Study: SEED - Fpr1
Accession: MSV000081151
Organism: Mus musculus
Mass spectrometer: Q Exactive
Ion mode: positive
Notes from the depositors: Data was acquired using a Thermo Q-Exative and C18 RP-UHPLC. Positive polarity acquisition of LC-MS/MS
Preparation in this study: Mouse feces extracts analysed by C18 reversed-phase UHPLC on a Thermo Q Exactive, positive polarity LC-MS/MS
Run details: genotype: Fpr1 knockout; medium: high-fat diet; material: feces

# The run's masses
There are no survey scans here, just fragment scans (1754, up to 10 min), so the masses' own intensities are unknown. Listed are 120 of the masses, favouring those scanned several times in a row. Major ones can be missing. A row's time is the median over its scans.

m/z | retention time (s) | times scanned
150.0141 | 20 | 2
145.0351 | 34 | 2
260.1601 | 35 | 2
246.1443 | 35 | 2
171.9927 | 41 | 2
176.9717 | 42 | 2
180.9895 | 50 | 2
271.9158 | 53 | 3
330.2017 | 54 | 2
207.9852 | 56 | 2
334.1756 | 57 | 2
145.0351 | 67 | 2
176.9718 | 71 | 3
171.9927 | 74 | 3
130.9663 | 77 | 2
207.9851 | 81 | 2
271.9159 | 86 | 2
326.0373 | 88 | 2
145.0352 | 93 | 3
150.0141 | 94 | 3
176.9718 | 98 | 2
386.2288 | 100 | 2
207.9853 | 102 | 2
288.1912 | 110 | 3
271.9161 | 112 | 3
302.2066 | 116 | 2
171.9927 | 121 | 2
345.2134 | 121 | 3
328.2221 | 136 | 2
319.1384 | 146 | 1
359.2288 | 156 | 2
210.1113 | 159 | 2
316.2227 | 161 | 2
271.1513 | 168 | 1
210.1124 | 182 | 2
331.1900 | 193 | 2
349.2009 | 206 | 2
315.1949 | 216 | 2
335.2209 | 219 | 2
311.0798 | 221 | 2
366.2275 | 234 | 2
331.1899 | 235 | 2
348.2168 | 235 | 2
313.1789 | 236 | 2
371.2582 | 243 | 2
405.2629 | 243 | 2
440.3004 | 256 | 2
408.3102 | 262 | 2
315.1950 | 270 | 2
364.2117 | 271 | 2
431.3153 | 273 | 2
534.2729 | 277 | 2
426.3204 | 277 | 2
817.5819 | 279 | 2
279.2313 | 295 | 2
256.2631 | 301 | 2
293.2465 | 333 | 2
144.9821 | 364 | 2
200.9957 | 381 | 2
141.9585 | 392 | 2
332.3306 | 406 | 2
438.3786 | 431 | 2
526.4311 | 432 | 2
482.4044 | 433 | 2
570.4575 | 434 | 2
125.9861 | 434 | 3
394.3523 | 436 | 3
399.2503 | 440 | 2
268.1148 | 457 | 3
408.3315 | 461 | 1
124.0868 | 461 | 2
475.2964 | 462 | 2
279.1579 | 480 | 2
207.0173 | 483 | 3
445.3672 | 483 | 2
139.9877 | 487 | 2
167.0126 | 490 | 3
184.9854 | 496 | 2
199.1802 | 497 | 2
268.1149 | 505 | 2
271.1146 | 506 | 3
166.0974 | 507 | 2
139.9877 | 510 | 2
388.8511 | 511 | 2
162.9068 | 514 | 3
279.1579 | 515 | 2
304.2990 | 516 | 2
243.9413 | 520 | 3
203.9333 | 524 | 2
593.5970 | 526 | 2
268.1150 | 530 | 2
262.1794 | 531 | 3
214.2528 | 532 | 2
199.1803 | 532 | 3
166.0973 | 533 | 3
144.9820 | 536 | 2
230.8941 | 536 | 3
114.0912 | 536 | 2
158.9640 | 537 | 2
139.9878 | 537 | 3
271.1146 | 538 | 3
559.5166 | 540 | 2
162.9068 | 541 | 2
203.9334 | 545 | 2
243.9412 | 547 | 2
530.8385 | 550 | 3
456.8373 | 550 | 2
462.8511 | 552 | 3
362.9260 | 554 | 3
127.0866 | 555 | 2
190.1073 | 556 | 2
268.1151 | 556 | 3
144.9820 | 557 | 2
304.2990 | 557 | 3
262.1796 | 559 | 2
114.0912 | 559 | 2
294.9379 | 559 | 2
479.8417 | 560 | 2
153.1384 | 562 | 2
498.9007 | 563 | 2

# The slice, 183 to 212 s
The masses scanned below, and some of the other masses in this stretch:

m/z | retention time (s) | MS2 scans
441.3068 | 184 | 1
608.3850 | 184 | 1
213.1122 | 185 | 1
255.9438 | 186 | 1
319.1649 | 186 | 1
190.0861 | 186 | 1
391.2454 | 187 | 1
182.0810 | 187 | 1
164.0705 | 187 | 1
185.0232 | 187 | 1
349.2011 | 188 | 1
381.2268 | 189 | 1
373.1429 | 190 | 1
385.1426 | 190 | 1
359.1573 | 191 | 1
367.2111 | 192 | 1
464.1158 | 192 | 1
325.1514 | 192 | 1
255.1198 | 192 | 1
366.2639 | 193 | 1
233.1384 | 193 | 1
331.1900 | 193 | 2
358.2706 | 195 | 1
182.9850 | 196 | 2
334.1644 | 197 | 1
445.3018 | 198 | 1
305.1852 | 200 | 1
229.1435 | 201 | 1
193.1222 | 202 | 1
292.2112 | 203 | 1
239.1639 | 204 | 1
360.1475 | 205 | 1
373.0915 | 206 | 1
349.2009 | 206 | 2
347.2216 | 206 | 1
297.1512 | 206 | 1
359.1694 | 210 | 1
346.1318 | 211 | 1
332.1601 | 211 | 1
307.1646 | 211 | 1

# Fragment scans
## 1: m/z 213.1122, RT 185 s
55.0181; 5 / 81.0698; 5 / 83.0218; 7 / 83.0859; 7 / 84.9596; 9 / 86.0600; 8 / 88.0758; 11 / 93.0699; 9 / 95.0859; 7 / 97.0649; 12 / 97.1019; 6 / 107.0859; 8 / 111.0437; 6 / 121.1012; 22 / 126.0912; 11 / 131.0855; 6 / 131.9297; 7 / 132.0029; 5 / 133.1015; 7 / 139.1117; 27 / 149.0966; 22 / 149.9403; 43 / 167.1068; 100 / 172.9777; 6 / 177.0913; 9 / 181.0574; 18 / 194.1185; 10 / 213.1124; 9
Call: Ion C11H17O4+, likely [M+H]+ of C11H16O4; structure open.
Ranked candidates for C11H16O4 [M+H]+: 5% 4-pentyl-3,3a,4,6a-tetrahydrofuro[2,3-c]furan-2,6-dione, CCCCCC1OC(=O)C2OC(=O)CC12; 4% Methylenolactocin, C=C1C(=O)OC(CCCCC)C1C(=O)O; 3% CC1(C)C2CCC1(C)C(C(=O)O)OC2=O; 88% none of these
Peak formulas, by exact mass: 213.1124 precursor; 177.0913 C11H13O2+; 167.1068 C10H15O2+; 149.0966 C10H13O+; 139.1117 C9H15O+; 133.1015 C10H13+; 131.0855 C10H11+; 121.1012 C9H13+; 111.0437 C6H7O2+; 107.0859 C8H11+; 97.1019 C7H13+; 97.0649 C6H9O+; 95.0859 C7H11+; 93.0699 C7H9+; 83.0859 C6H11+; 81.0698 C6H9+; 55.0181 C3H3O+

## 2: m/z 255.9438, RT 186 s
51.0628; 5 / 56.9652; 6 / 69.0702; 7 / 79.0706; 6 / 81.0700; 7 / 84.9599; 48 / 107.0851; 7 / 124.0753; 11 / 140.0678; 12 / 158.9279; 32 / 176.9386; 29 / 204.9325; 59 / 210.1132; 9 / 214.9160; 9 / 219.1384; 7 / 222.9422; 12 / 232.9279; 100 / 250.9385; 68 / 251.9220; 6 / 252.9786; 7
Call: Likely inorganic or metal-containing ion.

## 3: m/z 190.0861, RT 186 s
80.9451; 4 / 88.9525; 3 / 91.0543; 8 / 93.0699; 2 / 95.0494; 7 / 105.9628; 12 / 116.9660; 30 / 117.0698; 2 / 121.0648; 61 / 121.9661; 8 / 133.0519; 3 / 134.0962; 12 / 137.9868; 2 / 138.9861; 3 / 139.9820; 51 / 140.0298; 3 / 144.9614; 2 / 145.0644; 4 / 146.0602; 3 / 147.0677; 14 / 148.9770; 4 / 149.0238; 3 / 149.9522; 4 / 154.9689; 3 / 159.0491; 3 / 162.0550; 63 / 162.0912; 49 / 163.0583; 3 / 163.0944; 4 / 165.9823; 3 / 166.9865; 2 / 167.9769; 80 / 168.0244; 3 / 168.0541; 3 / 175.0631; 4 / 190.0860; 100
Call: Best ion formula, uncertain: C11H12NO2+. A better scan would help confirm this.
Peak formulas, by exact mass: 190.0860 precursor; 162.0912 C10H12NO+; 162.0550 C9H8NO2+; 147.0677 C9H9NO+•; 145.0644 C10H9O+; 134.0962 C9H12N+; 121.0648 C8H9O+; 95.0494 C6H7O+; 91.0543 C7H7+

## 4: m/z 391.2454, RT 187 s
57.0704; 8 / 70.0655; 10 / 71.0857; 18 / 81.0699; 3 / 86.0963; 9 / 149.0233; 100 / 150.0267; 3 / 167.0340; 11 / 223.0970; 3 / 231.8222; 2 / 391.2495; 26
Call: Small ions: 86.0963 C5H12N+, 71.0857 C5H11+, 70.0655 C4H8N+, 57.0704 C4H9+. No confident formula. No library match.

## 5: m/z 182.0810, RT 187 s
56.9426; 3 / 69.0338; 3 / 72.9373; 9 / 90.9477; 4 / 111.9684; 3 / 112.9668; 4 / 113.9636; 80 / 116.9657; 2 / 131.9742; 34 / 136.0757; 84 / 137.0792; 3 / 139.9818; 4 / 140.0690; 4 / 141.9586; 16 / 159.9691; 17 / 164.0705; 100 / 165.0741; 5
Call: Best ion formula, uncertain: C9H12NO3+.
Ranked candidates for C9H11NO3 [M+H]+: 12% Tyrosine, NC(Cc1ccc(O)cc1)C(=O)O; 88% none of these
Peak formulas, by exact mass: 164.0705 C9H10NO2+; 136.0757 C8H10NO+

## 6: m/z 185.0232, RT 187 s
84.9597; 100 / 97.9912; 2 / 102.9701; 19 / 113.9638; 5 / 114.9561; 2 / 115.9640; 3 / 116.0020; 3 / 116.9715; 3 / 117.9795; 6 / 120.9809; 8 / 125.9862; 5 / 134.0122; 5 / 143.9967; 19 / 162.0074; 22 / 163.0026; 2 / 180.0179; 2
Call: Likely calcium adduct ion: CaC5H9N2O3+.

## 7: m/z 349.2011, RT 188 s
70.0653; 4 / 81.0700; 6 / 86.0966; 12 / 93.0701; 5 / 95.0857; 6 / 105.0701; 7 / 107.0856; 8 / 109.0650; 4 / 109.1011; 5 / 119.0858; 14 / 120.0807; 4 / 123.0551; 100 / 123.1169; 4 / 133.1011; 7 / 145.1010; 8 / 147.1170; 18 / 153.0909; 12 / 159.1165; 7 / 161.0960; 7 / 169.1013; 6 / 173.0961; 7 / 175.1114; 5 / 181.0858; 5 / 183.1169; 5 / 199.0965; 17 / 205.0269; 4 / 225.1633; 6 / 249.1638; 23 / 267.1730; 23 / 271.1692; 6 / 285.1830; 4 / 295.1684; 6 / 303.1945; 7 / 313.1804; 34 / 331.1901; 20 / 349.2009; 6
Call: Losses from the precursor: H2O to 331.1901, 2 H2O to 313.1804. Small ions: 169.1013 C13H13+, 159.1165 C12H15+, 147.1170 C11H15+, 145.1010 C11H13+, 133.1011 C10H13+, 123.0551 C6H7N2O+, 119.0858 C9H11+, 107.0856 C8H11+, 105.0701 C8H9+, 95.0857 C7H11+, 93.0701 C7H9+, 86.0966 C5H12N+, 81.0700 C6H9+. No confident formula. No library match.

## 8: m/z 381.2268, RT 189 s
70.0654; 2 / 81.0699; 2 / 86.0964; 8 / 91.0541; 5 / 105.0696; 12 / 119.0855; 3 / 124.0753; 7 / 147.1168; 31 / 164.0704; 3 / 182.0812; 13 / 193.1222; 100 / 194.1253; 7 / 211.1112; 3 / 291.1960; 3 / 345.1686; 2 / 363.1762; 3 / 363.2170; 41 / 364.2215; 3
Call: Best ion formula, uncertain: C21H33O6+. This ion alone may not settle the call.
Peak formulas, by exact mass: 363.2170 C21H31O5+; 193.1222 C12H17O2+; 147.1168 C11H15+; 105.0696 C8H9+; 91.0541 C7H7+

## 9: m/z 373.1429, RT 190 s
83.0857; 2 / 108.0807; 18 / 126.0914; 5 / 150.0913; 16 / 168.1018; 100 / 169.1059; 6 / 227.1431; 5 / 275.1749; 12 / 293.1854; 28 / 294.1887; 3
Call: Losses from the precursor: SO3 to 293.1854. Small ions: 150.0913 C9H12NO+, 108.0807 C7H10N+. Candidate ion formulas, none certain: C16H25N2O6S+, score 0.19. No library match.

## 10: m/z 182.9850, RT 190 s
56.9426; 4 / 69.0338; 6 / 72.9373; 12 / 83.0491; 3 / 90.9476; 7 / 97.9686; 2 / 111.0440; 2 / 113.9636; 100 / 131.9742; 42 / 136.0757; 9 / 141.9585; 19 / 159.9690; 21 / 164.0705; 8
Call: Likely inorganic or metal-containing ion.

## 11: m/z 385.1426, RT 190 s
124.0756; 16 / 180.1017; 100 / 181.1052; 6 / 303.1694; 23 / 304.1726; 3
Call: Candidate ion formulas, none certain: C17H25N2O6S+, score 0.69. The first would be C17H24N2O6S as [M+H]+. Assuming C17H25N2O6S+: assigned product ions: 303.1694 C17H23N2O3+, 180.1017 C10H14NO2+, 124.0756 C7H10NO+. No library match.

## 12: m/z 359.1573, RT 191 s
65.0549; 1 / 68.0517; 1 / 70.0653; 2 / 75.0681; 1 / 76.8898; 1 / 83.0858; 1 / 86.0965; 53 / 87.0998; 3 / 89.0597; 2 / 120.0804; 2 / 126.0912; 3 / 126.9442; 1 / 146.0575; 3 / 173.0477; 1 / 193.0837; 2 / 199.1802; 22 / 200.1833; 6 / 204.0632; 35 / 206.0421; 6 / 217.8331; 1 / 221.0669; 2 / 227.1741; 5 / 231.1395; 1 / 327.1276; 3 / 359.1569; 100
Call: Ion C17H24N2NaO5+, likely [M+Na]+ of C17H24N2O5; structure open.
Peak formulas, by exact mass: 359.1569 precursor; 206.0421 C8H9NNaO4+; 204.0632 C9H11NNaO3+; 146.0575 C7H9NNaO+; 126.0912 C7H12NO+; 120.0804 C8H10N+; 86.0965 C5H12N+

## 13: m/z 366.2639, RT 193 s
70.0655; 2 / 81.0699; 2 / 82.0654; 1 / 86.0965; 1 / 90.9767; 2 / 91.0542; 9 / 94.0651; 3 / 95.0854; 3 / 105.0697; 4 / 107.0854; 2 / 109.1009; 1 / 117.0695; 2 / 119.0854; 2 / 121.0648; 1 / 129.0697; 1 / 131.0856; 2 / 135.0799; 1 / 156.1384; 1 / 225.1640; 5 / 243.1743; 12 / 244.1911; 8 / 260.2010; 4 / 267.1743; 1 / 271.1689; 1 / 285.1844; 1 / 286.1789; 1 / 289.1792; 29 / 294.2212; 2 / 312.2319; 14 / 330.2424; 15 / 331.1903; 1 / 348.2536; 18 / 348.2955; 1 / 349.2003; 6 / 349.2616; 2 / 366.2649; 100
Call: Ion C21H36NO4+, likely [M+H]+ of C21H35NO4; structure open.
Peak formulas, by exact mass: 366.2649 precursor; 348.2536 C21H34NO3+; 330.2424 C21H32NO2+; 312.2319 C21H30NO+; 294.2212 C21H28N+; 289.1792 C18H25O3+; 271.1689 C18H23O2+; 267.1743 C19H23O+; 260.2010 C17H26NO+; 244.1911 C13H26NO3+; 135.0799 C9H11O+; 131.0856 C10H11+; 121.0648 C8H9O+; 119.0854 C9H11+; 117.0695 C9H9+; 107.0854 C8H11+; 105.0697 C8H9+; 95.0854 C7H11+; 94.0651 C6H8N+; 91.0542 C7H7+; 86.0965 C5H12N+; 81.0699 C6H9+; 70.0655 C4H8N+

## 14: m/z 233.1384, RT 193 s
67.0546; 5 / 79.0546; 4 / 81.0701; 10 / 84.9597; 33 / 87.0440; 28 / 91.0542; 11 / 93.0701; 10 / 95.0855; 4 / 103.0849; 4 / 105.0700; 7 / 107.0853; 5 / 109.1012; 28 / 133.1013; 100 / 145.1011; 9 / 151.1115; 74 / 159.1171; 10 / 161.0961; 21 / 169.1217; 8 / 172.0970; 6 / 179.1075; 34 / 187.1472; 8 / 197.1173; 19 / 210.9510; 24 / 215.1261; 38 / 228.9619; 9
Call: Ion C11H21O5+, likely [M+H]+ of C11H20O5; structure open.
Ranked candidates for C11H20O5 [M+H]+: 45% 3-hydroxyundecanedioic acid, O=C(O)CCCCCCCC(O)CC(=O)O; 55% none of these
Peak formulas, by exact mass: 197.1173 C11H17O3+; 179.1075 C11H15O2+; 169.1217 C10H17O2+; 161.0961 C11H13O+; 151.1115 C10H15O+; 133.1013 C10H13+; 109.1012 C8H13+; 107.0853 C8H11+; 105.0700 C8H9+; 95.0855 C7H11+; 93.0701 C7H9+; 91.0542 C7H7+; 87.0440 C4H7O2+; 81.0701 C6H9+; 79.0546 C6H7+; 67.0546 C5H7+

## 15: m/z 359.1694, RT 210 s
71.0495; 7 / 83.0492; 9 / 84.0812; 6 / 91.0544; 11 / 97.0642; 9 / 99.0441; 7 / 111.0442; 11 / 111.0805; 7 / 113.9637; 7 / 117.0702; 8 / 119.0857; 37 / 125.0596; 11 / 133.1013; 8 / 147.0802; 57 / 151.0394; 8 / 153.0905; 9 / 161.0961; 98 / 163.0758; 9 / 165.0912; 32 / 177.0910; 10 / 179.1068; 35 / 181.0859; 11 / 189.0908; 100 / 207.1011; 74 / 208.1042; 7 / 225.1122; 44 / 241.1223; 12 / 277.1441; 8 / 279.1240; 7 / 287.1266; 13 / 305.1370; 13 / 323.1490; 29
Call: Ion C17H27O8+, likely [M+H]+ of C17H26O8; structure open.
Peak formulas, by exact mass: 323.1490 C17H23O6+; 287.1266 C17H19O4+; 277.1441 C16H21O4+; 241.1223 C16H17O2+; 225.1122 C12H17O4+; 207.1011 C12H15O3+; 189.0908 C12H13O2+; 181.0859 C10H13O3+; 179.1068 C11H15O2+; 177.0910 C11H13O2+; 165.0912 C10H13O2+; 163.0758 C10H11O2+; 161.0961 C11H13O+; 153.0905 C9H13O2+; 151.0394 C8H7O3+; 147.0802 C10H11O+; 133.1013 C10H13+; 125.0596 C7H9O2+; 119.0857 C9H11+; 117.0702 C9H9+; 111.0805 C7H11O+; 111.0442 C6H7O2+; 99.0441 C5H7O2+; 97.0642 C6H9O+; 91.0544 C7H7+; 83.0492 C5H7O+; 71.0495 C4H7O+

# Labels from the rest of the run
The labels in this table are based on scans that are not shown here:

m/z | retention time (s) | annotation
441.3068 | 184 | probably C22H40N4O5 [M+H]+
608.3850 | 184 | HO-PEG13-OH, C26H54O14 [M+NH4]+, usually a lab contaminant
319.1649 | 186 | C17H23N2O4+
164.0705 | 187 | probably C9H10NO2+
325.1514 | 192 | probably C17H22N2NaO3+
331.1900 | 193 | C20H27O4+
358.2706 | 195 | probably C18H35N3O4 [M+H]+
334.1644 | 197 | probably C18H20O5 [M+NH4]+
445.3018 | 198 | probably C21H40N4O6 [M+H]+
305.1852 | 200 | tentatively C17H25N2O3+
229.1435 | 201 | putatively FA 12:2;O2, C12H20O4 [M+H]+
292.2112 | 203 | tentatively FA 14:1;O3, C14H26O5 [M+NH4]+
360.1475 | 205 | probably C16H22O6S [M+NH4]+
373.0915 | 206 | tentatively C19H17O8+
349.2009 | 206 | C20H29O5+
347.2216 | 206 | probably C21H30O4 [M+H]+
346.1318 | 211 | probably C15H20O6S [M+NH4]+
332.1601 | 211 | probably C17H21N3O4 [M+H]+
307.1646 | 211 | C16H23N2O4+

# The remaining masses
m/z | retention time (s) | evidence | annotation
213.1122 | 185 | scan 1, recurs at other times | probably C11H16O4 [M+H]+ (perhaps background, or a peak's tail)
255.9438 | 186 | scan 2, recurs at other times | probably an inorganic or metal-containing ion (perhaps background, or a peak's tail)
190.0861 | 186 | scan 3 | tentatively C11H12NO2+
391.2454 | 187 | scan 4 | unassigned
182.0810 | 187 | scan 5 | tentatively C9H12NO3+
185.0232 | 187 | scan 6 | probably a calcium adduct ion
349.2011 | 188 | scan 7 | unassigned
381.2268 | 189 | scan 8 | tentatively C21H33O6+
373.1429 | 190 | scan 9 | unassigned
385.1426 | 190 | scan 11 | unassigned
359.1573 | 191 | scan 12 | probably C17H24N2O5 [M+Na]+
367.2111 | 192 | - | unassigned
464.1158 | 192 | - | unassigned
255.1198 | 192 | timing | probably [M+Na]+ of the molecule that gives 233.1384 (C11H20O5)
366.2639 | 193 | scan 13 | probably C21H35NO4 [M+H]+
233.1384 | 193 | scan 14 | probably C11H20O5 [M+H]+
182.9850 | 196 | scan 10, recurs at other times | probably an inorganic or metal-containing ion (perhaps background, or a peak's tail)
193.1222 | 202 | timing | probably [M+H-2H2O]+ of the molecule that gives 229.1435 (putatively FA 12:2;O2)
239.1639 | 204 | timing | probably [M+H-2H2O]+ of the molecule that gives 292.2112 (tentatively FA 14:1;O3)
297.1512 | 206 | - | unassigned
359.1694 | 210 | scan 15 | probably C17H26O8 [M+H]+

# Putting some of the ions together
- At 193 s, 2 masses probably come from one molecule, C11H20O5: 233.1384 [M+H]+ and 255.1198 [M+Na]+.
- At 201 s, 2 masses probably come from one molecule, putatively FA 12:2;O2 (C12H20O4): 229.1435 [M+H]+ and 193.1222 [M+H-2H2O]+.
- At 203 s, 2 masses probably come from one molecule, tentatively FA 14:1;O3 (C14H26O5): 292.2112 [M+NH4]+ and 239.1639 [M+H-2H2O]+.